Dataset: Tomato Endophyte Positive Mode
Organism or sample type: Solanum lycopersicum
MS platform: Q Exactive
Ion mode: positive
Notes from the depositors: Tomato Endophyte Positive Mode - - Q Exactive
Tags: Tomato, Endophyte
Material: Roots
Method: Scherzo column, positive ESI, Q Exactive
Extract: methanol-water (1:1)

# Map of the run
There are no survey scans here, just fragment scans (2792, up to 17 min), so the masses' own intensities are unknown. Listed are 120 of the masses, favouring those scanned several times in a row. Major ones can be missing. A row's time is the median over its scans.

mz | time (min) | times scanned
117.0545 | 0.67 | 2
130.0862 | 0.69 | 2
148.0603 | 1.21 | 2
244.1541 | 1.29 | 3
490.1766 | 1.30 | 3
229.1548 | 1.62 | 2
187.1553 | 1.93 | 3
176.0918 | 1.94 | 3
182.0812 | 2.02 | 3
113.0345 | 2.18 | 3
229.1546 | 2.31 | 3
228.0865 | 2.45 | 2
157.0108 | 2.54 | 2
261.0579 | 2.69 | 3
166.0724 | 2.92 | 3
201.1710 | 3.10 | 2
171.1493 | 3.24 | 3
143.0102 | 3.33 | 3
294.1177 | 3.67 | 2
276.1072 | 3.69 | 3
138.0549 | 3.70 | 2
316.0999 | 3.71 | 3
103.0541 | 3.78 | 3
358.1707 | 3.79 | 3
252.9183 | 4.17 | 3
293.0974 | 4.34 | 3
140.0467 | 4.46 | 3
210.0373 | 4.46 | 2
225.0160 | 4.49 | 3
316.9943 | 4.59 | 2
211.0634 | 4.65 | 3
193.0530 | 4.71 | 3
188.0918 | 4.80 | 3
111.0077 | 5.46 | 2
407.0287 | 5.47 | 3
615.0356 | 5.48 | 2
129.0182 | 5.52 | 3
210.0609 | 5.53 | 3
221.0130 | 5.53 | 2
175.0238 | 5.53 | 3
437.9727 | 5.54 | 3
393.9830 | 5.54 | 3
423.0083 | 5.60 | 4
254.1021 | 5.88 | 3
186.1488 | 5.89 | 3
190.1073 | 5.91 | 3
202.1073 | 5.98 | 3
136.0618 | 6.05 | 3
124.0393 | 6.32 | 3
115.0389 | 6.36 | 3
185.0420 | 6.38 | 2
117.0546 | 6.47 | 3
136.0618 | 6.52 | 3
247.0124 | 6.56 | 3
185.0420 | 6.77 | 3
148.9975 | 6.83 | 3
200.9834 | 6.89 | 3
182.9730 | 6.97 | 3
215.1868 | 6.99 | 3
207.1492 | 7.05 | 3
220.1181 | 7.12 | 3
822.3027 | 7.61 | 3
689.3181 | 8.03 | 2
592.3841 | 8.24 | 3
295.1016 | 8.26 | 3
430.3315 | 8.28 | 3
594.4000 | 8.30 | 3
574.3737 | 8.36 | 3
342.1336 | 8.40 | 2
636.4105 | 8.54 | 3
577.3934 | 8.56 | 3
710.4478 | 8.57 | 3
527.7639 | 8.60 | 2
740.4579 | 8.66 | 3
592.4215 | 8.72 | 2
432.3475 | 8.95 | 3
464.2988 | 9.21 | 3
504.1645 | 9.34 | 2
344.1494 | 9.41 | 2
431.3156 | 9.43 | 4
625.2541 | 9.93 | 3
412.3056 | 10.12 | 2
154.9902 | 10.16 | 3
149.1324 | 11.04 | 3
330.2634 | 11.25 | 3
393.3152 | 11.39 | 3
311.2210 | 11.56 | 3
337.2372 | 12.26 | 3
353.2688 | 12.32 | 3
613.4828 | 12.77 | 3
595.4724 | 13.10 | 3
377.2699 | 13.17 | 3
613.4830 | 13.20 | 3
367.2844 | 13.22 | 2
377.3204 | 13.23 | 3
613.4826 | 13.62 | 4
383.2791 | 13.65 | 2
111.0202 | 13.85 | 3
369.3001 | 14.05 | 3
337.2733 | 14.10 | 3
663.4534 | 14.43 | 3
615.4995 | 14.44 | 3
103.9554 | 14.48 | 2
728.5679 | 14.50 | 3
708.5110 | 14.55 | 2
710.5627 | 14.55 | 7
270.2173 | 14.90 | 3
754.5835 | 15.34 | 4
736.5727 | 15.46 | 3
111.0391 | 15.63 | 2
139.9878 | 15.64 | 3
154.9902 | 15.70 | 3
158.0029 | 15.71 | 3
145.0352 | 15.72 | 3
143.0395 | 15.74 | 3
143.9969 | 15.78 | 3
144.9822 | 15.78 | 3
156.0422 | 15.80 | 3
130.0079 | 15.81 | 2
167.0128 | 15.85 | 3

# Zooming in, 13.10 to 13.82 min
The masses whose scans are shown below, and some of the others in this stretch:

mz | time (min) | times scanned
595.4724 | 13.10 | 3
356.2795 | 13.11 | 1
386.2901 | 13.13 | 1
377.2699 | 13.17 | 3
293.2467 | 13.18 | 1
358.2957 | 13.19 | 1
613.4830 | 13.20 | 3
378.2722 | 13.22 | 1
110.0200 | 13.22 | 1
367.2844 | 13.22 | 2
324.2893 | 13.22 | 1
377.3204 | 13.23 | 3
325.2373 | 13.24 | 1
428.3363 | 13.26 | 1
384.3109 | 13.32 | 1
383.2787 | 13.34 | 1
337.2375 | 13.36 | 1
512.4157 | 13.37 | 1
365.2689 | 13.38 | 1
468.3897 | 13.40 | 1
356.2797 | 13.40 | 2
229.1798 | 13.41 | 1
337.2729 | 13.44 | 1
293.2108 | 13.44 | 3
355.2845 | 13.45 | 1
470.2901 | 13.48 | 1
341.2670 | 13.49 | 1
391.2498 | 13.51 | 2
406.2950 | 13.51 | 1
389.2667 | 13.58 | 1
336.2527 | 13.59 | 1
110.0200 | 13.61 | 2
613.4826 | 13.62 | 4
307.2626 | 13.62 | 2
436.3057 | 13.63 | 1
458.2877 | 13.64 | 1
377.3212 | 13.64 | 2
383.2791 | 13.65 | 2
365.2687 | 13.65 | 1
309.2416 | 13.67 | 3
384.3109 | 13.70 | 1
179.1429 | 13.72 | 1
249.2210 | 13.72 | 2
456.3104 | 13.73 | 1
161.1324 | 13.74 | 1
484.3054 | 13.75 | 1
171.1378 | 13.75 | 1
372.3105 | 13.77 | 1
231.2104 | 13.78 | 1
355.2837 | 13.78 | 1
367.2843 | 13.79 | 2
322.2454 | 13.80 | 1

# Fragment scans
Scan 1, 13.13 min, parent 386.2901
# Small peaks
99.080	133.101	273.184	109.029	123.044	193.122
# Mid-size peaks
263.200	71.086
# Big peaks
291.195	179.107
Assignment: Tentative composition C21H40NO5+.
Fragment ions: 71.086: C5H11+ | 99.080: C6H11O+ | 109.029: C6H5O2+ | 123.044: C7H7O2+ | 133.101: C10H13+ | 179.107: C11H15O2+ | 273.184: C18H25O2+ | 291.195: C18H27O3+

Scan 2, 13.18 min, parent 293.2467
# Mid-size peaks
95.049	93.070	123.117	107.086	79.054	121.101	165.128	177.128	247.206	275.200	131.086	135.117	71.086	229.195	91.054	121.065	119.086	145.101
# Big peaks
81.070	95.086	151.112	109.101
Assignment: The ion is C19H33O2+.
Fragment ions: 71.086: C5H11+ | 79.054: C6H7+ | 81.070: C6H9+ | 91.054: C7H7+ | 93.070: C7H9+ | 95.049: C6H7O+ | 95.086: C7H11+ | 107.086: C8H11+ | 109.101: C8H13+ | 119.086: C9H11+ | 121.065: C8H9O+ | 121.101: C9H13+ | 123.117: C9H15+ | 131.086: C10H11+ | 135.117: C10H15+ | 145.101: C11H13+ | 151.112: C10H15O+ | 165.128: C11H17O+ | 177.128: C12H17O+ | 229.195: C17H25+ | 247.206: C17H27O+ (loss of C2H6O)

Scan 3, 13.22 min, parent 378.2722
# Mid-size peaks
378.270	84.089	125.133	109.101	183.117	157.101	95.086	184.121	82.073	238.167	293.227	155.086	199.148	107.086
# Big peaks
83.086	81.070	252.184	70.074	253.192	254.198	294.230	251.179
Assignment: The ion is C23H37O4+. What was isolated is the M+1 isotope of that ion.

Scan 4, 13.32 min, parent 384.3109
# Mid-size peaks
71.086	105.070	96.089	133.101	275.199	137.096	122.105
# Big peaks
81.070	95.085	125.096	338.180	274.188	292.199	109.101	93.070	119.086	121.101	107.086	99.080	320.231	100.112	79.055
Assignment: The ion is C22H42NO4+.
Fragment ions: 71.086: C5H11+ | 79.055: C6H7+ | 81.070: C6H9+ | 93.070: C7H9+ | 95.085: C7H11+ | 99.080: C6H11O+ | 105.070: C8H9+ | 107.086: C8H11+ | 109.101: C8H13+ | 119.086: C9H11+ | 121.101: C9H13+ | 125.096: C8H13O+ | 133.101: C10H13+ | 137.096: C9H13O+

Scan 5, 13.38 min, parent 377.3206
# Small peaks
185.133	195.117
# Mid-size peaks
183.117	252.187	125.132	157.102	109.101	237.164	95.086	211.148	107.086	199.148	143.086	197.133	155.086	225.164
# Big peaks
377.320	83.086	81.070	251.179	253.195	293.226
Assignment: The ion is C28H41+.
Fragment ions: 81.070: C6H9+ | 83.086: C6H11+ | 95.086: C7H11+ | 107.086: C8H11+ | 109.101: C8H13+ | 125.132: C9H17+ | 143.086: C11H11+ | 155.086: C12H11+ | 157.102: C12H13+ | 183.117: C14H15+ | 185.133: C14H17+ | 195.117: C15H15+ | 197.133: C15H17+ | 199.148: C15H19+ | 211.148: C16H19+ | 225.164: C17H21+ | 237.164: C18H21+ | 251.179: C19H23+ | 252.187: C19H24+• | 253.195: C19H25+ | 293.226: C22H29+ (loss of C6H12) | 377.320: C28H41+ precursor
Chance of each structure: CC(C)C(C)C=CC(C)C1CCC2C3=CC=C4C=CCCC4(C)C3=CCC21C as [M+H]+ (10%) | 1alpha-hydroxyvitamin D2, C=C1C(=CC=C2CCCC3(C)C2CCC3C(C)C=CC(C)C(C)C)CC(O)CC1O as [M+H-2H2O]+ (3%) | none of these (87%)

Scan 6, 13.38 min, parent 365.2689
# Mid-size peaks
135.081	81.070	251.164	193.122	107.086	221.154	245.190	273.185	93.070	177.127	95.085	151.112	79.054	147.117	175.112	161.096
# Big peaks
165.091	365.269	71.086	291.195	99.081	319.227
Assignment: Tentative composition C22H37O4+.
Fragment ions: 71.086: C5H11+ | 79.054: C6H7+ | 81.070: C6H9+ | 93.070: C7H9+ | 95.085: C7H11+ | 99.081: C6H11O+ | 107.086: C8H11+ | 135.081: C9H11O+ | 147.117: C11H15+ | 151.112: C10H15O+ | 161.096: C11H13O+ | 165.091: C10H13O2+ | 175.112: C12H15O+ | 177.127: C12H17O+ | 193.122: C12H17O2+ | 221.154: C14H21O2+ | 245.190: C17H25O+ | 251.164: C15H23O3+ | 291.195: C18H27O3+ (loss of C4H10O) | 319.227: C20H31O3+ (loss of C2H6O) | 365.269: C22H37O4+ precursor

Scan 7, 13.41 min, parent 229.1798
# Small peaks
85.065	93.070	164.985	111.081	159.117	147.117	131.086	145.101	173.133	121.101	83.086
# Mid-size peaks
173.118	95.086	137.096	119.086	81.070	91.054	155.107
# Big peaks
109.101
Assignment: C13H25O3+; most likely C13H24O3 as [M+H]+. No structure assigned.
Fragment ions: 81.070: C6H9+ | 85.065: C5H9O+ | 91.054: C7H7+ | 93.070: C7H9+ | 95.086: C7H11+ | 109.101: C8H13+ | 111.081: C7H11O+ | 119.086: C9H11+ | 147.117: C11H15+ | 155.107: C9H15O2+ (loss of C4H10O) | 159.117: C12H15+ | 173.118: C9H17O3+ (loss of C4H8)
Chance of each structure for C13H24O3 [M+H]+: butyl 9-oxononanoate, CCCCOC(=O)CCCCCCCC=O (15%) | butyl 8-oxononanoate, CCCCOC(=O)CCCCCCC(C)=O (5%) | none of these (80%)

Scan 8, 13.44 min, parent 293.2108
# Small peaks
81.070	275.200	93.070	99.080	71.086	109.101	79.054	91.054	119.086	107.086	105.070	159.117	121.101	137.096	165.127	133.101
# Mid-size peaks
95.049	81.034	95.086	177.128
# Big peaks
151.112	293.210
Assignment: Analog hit: FA 18:3;O | [M+H]+ | delta -2.0157 | -H2. (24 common, 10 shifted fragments) Likely C18H28O3, observed as [M+H]+. The link is tentative.
Fragment ions: 71.086: C5H11+ | 79.054: C6H7+ | 81.034: C5H5O+ | 81.070: C6H9+ | 91.054: C7H7+ | 93.070: C7H9+ | 95.049: C6H7O+ | 95.086: C7H11+ | 99.080: C6H11O+ | 105.070: C8H9+ | 107.086: C8H11+ | 109.101: C8H13+ | 119.086: C9H11+ | 121.101: C9H13+ | 133.101: C10H13+ | 151.112: C10H15O+ | 159.117: C12H15+ | 165.127: C11H17O+ | 177.128: C12H17O+ | 275.200: C18H27O2+ (loss of H2O) | 293.210: C18H29O3+ precursor

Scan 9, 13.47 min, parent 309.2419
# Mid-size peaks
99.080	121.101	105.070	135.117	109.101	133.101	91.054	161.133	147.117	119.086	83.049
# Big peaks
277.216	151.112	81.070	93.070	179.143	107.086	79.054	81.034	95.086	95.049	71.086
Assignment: The ion is C19H33O3+. Likely class: Fatty Acyls.
Fragment ions: 71.086: C5H11+ | 79.054: C6H7+ | 81.034: C5H5O+ | 81.070: C6H9+ | 83.049: C5H7O+ | 91.054: C7H7+ | 93.070: C7H9+ | 95.049: C6H7O+ | 95.086: C7H11+ | 99.080: C6H11O+ | 105.070: C8H9+ | 107.086: C8H11+ | 109.101: C8H13+ | 119.086: C9H11+ | 121.101: C9H13+ | 133.101: C10H13+ | 135.117: C10H15+ | 147.117: C11H15+ | 151.112: C10H15O+ | 161.133: C12H17+ | 179.143: C12H19O+ | 277.216: C18H29O2+ (loss of CH4O)

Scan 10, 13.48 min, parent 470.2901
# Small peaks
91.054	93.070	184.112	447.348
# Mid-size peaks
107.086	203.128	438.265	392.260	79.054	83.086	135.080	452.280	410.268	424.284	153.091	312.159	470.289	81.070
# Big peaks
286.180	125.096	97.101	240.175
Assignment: The ion is C28H40NO5+.
Fragment ions: 79.054: C6H7+ | 81.070: C6H9+ | 83.086: C6H11+ | 91.054: C7H7+ | 93.070: C7H9+ | 97.101: C7H13+ | 107.086: C8H11+ | 125.096: C8H13O+ | 135.080: C9H11O+ | 153.091: C9H13O2+ | 184.112: C13H14N+ | 203.128: C10H19O4+ | 240.175: C17H22N+ | 286.180: C18H24NO2+ | 312.159: C19H22NO3+ | 392.260: C26H34NO2+ (loss of C2H6O3) | 410.268: C26H36NO3+ (loss of C2H4O2) | 424.284: C27H38NO3+ (loss of CH2O2) | 438.265: C27H36NO4+ (loss of CH4O) | 452.280: C28H38NO4+ (loss of H2O) | 470.289: C28H40NO5+ precursor

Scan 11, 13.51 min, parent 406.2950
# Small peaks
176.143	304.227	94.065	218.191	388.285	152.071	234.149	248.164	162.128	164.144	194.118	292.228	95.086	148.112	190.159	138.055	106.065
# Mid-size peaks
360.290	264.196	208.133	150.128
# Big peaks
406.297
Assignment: C24H40NO4+; most likely C24H39NO4 as [M+H]+. No structure assigned.
Fragment ions: 94.065: C6H8N+ | 95.086: C7H11+ | 106.065: C7H8N+ | 138.055: C7H8NO2+ | 148.112: C10H14N+ | 150.128: C10H16N+ | 152.071: C8H10NO2+ | 162.128: C11H16N+ | 164.144: C11H18N+ | 176.143: C12H18N+ | 190.159: C13H20N+ | 194.118: C11H16NO2+ | 208.133: C12H18NO2+ | 218.191: C15H24N+ | 234.149: C14H20NO2+ | 248.164: C15H22NO2+ | 264.196: C16H26NO2+ | 292.228: C18H30NO2+ | 304.227: C19H30NO2+ | 360.290: C23H38NO2+ (loss of CH2O2) | 388.285: C24H38NO3+ (loss of H2O) | 406.297: C24H40NO4+ precursor

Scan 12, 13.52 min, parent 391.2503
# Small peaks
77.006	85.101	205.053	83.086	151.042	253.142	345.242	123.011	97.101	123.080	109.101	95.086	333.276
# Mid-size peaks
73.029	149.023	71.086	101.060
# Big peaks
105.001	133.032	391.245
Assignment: C20H39O5S+; most likely C20H38O5S as [M+H]+. No structure assigned.
Fragment ions: 71.086: C5H11+ | 73.029: C3H5O2+ | 77.006: C2H5OS+ | 83.086: C6H11+ | 85.101: C6H13+ | 101.060: C5H9O2+ | 105.001: C3H5O2S+ | 133.032: C5H9O2S+ | 151.042: C5H11O3S+ | 205.053: C8H13O4S+

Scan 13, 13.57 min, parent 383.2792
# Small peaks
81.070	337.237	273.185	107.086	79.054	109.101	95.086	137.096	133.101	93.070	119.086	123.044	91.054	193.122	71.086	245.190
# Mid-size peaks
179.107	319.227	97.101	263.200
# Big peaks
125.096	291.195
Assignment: C22H39O5+; most likely C22H38O5 as [M+H]+. No structure assigned.
Fragment ions: 79.054: C6H7+ | 81.070: C6H9+ | 93.070: C7H9+ | 95.086: C7H11+ | 97.101: C7H13+ | 107.086: C8H11+ | 109.101: C8H13+ | 119.086: C9H11+ | 125.096: C8H13O+ | 133.101: C10H13+ | 137.096: C9H13O+ | 179.107: C11H15O2+ | 263.200: C17H27O2+ | 319.227: C20H31O3+ | 337.237: C20H33O4+ (loss of C2H6O)

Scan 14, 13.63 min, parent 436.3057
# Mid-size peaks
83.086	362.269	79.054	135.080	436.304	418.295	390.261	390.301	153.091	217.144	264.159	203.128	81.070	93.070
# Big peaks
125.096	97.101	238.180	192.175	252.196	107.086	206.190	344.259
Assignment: The ion is C25H42NO5+.
Fragment ions: 79.054: C6H7+ | 81.070: C6H9+ | 83.086: C6H11+ | 93.070: C7H9+ | 97.101: C7H13+ | 107.086: C8H11+ | 125.096: C8H13O+ | 135.080: C9H11O+ | 153.091: C9H13O2+ | 192.175: C13H22N+ | 203.128: C10H19O4+ | 206.190: C14H24N+ | 217.144: C11H21O4+ | 238.180: C14H24NO2+ | 252.196: C15H26NO2+ | 264.159: C15H22NO3+ | 344.259: C22H34NO2+ (loss of C3H8O3) | 362.269: C22H36NO3+ (loss of C3H6O2) | 390.301: C24H40NO3+ (loss of CH2O2) | 418.295: C25H40NO4+ (loss of H2O) | 436.304: C25H42NO5+ precursor

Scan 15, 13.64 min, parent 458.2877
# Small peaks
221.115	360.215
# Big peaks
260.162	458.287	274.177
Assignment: C25H41NNaO5+; most likely C25H41NO5 as [M+Na]+. No structure assigned. Another ion of the same compound would help confirm this.
Fragment ions: 221.115: C11H18NaO3+ | 260.162: C14H23NNaO2+ | 274.177: C15H25NNaO2+ | 360.215: C19H31NNaO4+ (loss of C6H10O) | 458.287: C25H41NNaO5+ precursor

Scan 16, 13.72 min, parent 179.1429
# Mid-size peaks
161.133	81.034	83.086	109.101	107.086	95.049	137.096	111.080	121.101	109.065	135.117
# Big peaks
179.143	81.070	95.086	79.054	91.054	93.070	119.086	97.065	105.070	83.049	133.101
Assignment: The ion is C12H19O+.
Fragment ions: 79.054: C6H7+ | 81.034: C5H5O+ (loss of C7H14) | 81.070: C6H9+ (loss of C6H10O) | 83.049: C5H7O+ (loss of C7H12) | 83.086: C6H11+ (loss of C6H8O) | 91.054: C7H7+ (loss of C5H12O) | 93.070: C7H9+ (loss of C5H10O) | 95.049: C6H7O+ (loss of C6H12) | 95.086: C7H11+ (loss of C5H8O) | 97.065: C6H9O+ (loss of C6H10) | 105.070: C8H9+ (loss of C4H10O) | 107.086: C8H11+ (loss of C4H8O) | 109.065: C7H9O+ (loss of C5H10) | 109.101: C8H13+ (loss of C4H6O) | 111.080: C7H11O+ (loss of C5H8) | 119.086: C9H11+ (loss of C3H8O) | 121.101: C9H13+ (loss of C3H6O) | 133.101: C10H13+ (loss of C2H6O) | 135.117: C10H15+ (loss of C2H4O) | 137.096: C9H13O+ (loss of C3H6) | 161.133: C12H17+ (loss of H2O) | 179.143: C12H19O+ precursor

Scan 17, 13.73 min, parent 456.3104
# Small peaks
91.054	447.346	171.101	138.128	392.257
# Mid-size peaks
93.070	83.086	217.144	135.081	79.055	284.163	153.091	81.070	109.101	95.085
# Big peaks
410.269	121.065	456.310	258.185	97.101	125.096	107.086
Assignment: Tentative composition C28H42NO4+.
Fragment ions: 79.055: C6H7+ | 81.070: C6H9+ | 83.086: C6H11+ | 91.054: C7H7+ | 93.070: C7H9+ | 95.085: C7H11+ | 97.101: C7H13+ | 107.086: C8H11+ | 109.101: C8H13+ | 121.065: C8H9O+ | 125.096: C8H13O+ | 135.081: C9H11O+ | 138.128: C9H16N+ | 153.091: C9H13O2+ | 171.101: C9H15O3+ | 217.144: C11H21O4+ | 258.185: C17H24NO+ | 284.163: C18H22NO2+ | 392.257: C26H34NO2+ | 410.269: C26H36NO3+ (loss of C2H6O) | 456.310: C28H42NO4+ precursor

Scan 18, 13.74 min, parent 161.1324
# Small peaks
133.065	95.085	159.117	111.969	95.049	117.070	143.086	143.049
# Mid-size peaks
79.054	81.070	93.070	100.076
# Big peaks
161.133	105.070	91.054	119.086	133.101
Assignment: The ion is C12H17+.
Fragment ions: 79.054: C6H7+ (loss of C6H10) | 81.070: C6H9+ (loss of C6H8) | 91.054: C7H7+ (loss of C5H10) | 93.070: C7H9+ (loss of C5H8) | 95.085: C7H11+ (loss of C5H6) | 105.070: C8H9+ (loss of C4H8) | 119.086: C9H11+ (loss of C3H6) | 133.101: C10H13+ (loss of C2H4) | 161.133: C12H17+ precursor

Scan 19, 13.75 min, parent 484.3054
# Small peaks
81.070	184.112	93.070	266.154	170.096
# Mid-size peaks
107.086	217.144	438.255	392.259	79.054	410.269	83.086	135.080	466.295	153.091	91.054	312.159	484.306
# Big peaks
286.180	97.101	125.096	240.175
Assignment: The ion is C29H42NO5+.
Fragment ions: 79.054: C6H7+ | 81.070: C6H9+ | 83.086: C6H11+ | 91.054: C7H7+ | 93.070: C7H9+ | 97.101: C7H13+ | 107.086: C8H11+ | 125.096: C8H13O+ | 135.080: C9H11O+ | 153.091: C9H13O2+ | 170.096: C12H12N+ | 184.112: C13H14N+ | 217.144: C11H21O4+ | 240.175: C17H22N+ | 266.154: C18H20NO+ | 286.180: C18H24NO2+ | 312.159: C19H22NO3+ | 392.259: C26H34NO2+ (loss of C3H8O3) | 410.269: C26H36NO3+ (loss of C3H6O2) | 466.295: C29H40NO4+ (loss of H2O) | 484.306: C29H42NO5+ precursor

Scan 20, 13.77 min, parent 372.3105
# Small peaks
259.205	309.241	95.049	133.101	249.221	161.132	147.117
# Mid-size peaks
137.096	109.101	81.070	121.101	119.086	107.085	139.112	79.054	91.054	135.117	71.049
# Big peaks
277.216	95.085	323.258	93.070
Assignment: Tentative composition C21H42NO4+.
Fragment ions: 71.049: C4H7O+ | 79.054: C6H7+ | 81.070: C6H9+ | 91.054: C7H7+ | 93.070: C7H9+ | 95.049: C6H7O+ | 95.085: C7H11+ | 107.085: C8H11+ | 109.101: C8H13+ | 119.086: C9H11+ | 121.101: C9H13+ | 133.101: C10H13+ | 135.117: C10H15+ | 137.096: C9H13O+ | 139.112: C9H15O+ | 147.117: C11H15+ | 161.132: C12H17+ | 259.205: C18H27O+ | 277.216: C18H29O2+ | 309.241: C19H33O3+ | 323.258: C20H35O3+

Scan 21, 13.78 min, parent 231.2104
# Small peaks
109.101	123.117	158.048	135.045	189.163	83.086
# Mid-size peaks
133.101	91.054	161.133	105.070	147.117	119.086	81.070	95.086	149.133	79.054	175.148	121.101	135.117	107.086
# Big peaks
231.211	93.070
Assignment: The ion is C17H27+.
Fragment ions: 79.054: C6H7+ | 81.070: C6H9+ | 83.086: C6H11+ | 91.054: C7H7+ | 93.070: C7H9+ | 95.086: C7H11+ | 105.070: C8H9+ | 107.086: C8H11+ | 109.101: C8H13+ | 119.086: C9H11+ | 121.101: C9H13+ | 123.117: C9H15+ | 133.101: C10H13+ (loss of C7H14) | 135.117: C10H15+ (loss of C7H12) | 147.117: C11H15+ (loss of C6H12) | 149.133: C11H17+ (loss of C6H10) | 161.133: C12H17+ (loss of C5H10) | 175.148: C13H19+ (loss of C4H8) | 189.163: C14H21+ (loss of C3H6) | 231.211: C17H27+ precursor

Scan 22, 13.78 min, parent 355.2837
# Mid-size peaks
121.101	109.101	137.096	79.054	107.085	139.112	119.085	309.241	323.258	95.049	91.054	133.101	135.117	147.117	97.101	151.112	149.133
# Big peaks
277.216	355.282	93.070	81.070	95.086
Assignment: C21H39O4+; most likely C21H38O4 as [M+H]+. No structure assigned.
Fragment ions: 79.054: C6H7+ | 81.070: C6H9+ | 91.054: C7H7+ | 93.070: C7H9+ | 95.049: C6H7O+ | 95.086: C7H11+ | 97.101: C7H13+ | 107.085: C8H11+ | 109.101: C8H13+ | 119.085: C9H11+ | 121.101: C9H13+ | 133.101: C10H13+ | 135.117: C10H15+ | 137.096: C9H13O+ | 139.112: C9H15O+ | 147.117: C11H15+ | 149.133: C11H17+ | 151.112: C10H15O+ | 277.216: C18H29O2+ | 309.241: C19H33O3+ (loss of C2H6O) | 323.258: C20H35O3+ (loss of CH4O) | 355.282: C21H39O4+ precursor

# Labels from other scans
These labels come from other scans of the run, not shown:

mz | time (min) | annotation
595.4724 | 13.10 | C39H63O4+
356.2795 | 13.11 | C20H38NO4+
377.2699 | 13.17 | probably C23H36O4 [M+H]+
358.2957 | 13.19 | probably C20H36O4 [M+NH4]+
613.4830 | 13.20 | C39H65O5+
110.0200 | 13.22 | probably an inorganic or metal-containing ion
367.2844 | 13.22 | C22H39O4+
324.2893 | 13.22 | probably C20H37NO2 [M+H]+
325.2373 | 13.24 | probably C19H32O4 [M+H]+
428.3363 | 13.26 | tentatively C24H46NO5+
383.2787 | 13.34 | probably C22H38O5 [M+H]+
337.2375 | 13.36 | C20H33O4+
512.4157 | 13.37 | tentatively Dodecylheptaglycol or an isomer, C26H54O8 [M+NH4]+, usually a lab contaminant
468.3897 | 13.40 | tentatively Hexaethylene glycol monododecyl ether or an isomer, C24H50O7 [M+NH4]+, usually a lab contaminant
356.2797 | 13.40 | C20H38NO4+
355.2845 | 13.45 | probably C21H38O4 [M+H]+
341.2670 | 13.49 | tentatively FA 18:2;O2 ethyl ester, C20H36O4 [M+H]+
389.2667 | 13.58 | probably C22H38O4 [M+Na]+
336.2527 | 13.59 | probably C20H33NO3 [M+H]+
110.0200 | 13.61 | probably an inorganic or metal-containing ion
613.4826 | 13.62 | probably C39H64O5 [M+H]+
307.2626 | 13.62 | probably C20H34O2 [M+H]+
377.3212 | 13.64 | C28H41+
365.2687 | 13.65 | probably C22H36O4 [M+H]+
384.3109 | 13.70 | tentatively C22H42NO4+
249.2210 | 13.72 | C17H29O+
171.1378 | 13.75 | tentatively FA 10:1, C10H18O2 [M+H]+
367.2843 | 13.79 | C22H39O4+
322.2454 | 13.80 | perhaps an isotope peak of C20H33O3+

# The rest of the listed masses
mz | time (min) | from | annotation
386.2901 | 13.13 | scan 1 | tentatively C21H40NO5+
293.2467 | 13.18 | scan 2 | C19H33O2+
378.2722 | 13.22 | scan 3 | perhaps an isotope peak of C23H37O4+
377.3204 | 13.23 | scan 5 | C28H41+
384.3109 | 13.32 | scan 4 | C22H42NO4+
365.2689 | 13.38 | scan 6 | tentatively C22H37O4+
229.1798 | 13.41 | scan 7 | probably C13H24O3 [M+H]+
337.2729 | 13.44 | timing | probably [M+H-H2O]+ of the molecule that gives 355.2845 (C21H38O4)
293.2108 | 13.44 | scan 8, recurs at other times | probably C18H28O3 [M+H]+ (perhaps background, or a peak's tail)
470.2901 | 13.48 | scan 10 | C28H40NO5+
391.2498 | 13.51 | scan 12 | probably C20H38O5S [M+H]+
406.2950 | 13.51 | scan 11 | probably C24H39NO4 [M+H]+
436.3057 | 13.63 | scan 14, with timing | probably [M+H]+ of the molecule that gives 458.2877 (C25H41NO5)
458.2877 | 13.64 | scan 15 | probably C25H41NO5 [M+Na]+
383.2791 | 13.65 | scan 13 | probably C22H38O5 [M+H]+
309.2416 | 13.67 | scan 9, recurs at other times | C19H33O3+ (perhaps background, or a peak's tail)
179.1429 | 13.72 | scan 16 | C12H19O+
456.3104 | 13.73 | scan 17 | tentatively C28H42NO4+
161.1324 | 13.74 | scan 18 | C12H17+
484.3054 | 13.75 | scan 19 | C29H42NO5+
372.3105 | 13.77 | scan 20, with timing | probably [M+NH4]+ of the molecule that gives 355.2837 (C21H38O4)
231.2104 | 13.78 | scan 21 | C17H27+
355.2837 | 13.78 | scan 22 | probably C21H38O4 [M+H]+

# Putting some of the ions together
- At 13.45 min, 2 masses probably come from one molecule, C21H38O4: 355.2845 [M+H]+ and 337.2729 [M+H-H2O]+.
- At 13.64 min, 2 masses probably come from one molecule, C25H41NO5: 458.2877 [M+Na]+ and 436.3057 [M+H]+.
- At 13.78 min, 2 masses probably come from one molecule, C21H38O4: 355.2837 [M+H]+ and 372.3105 [M+NH4]+.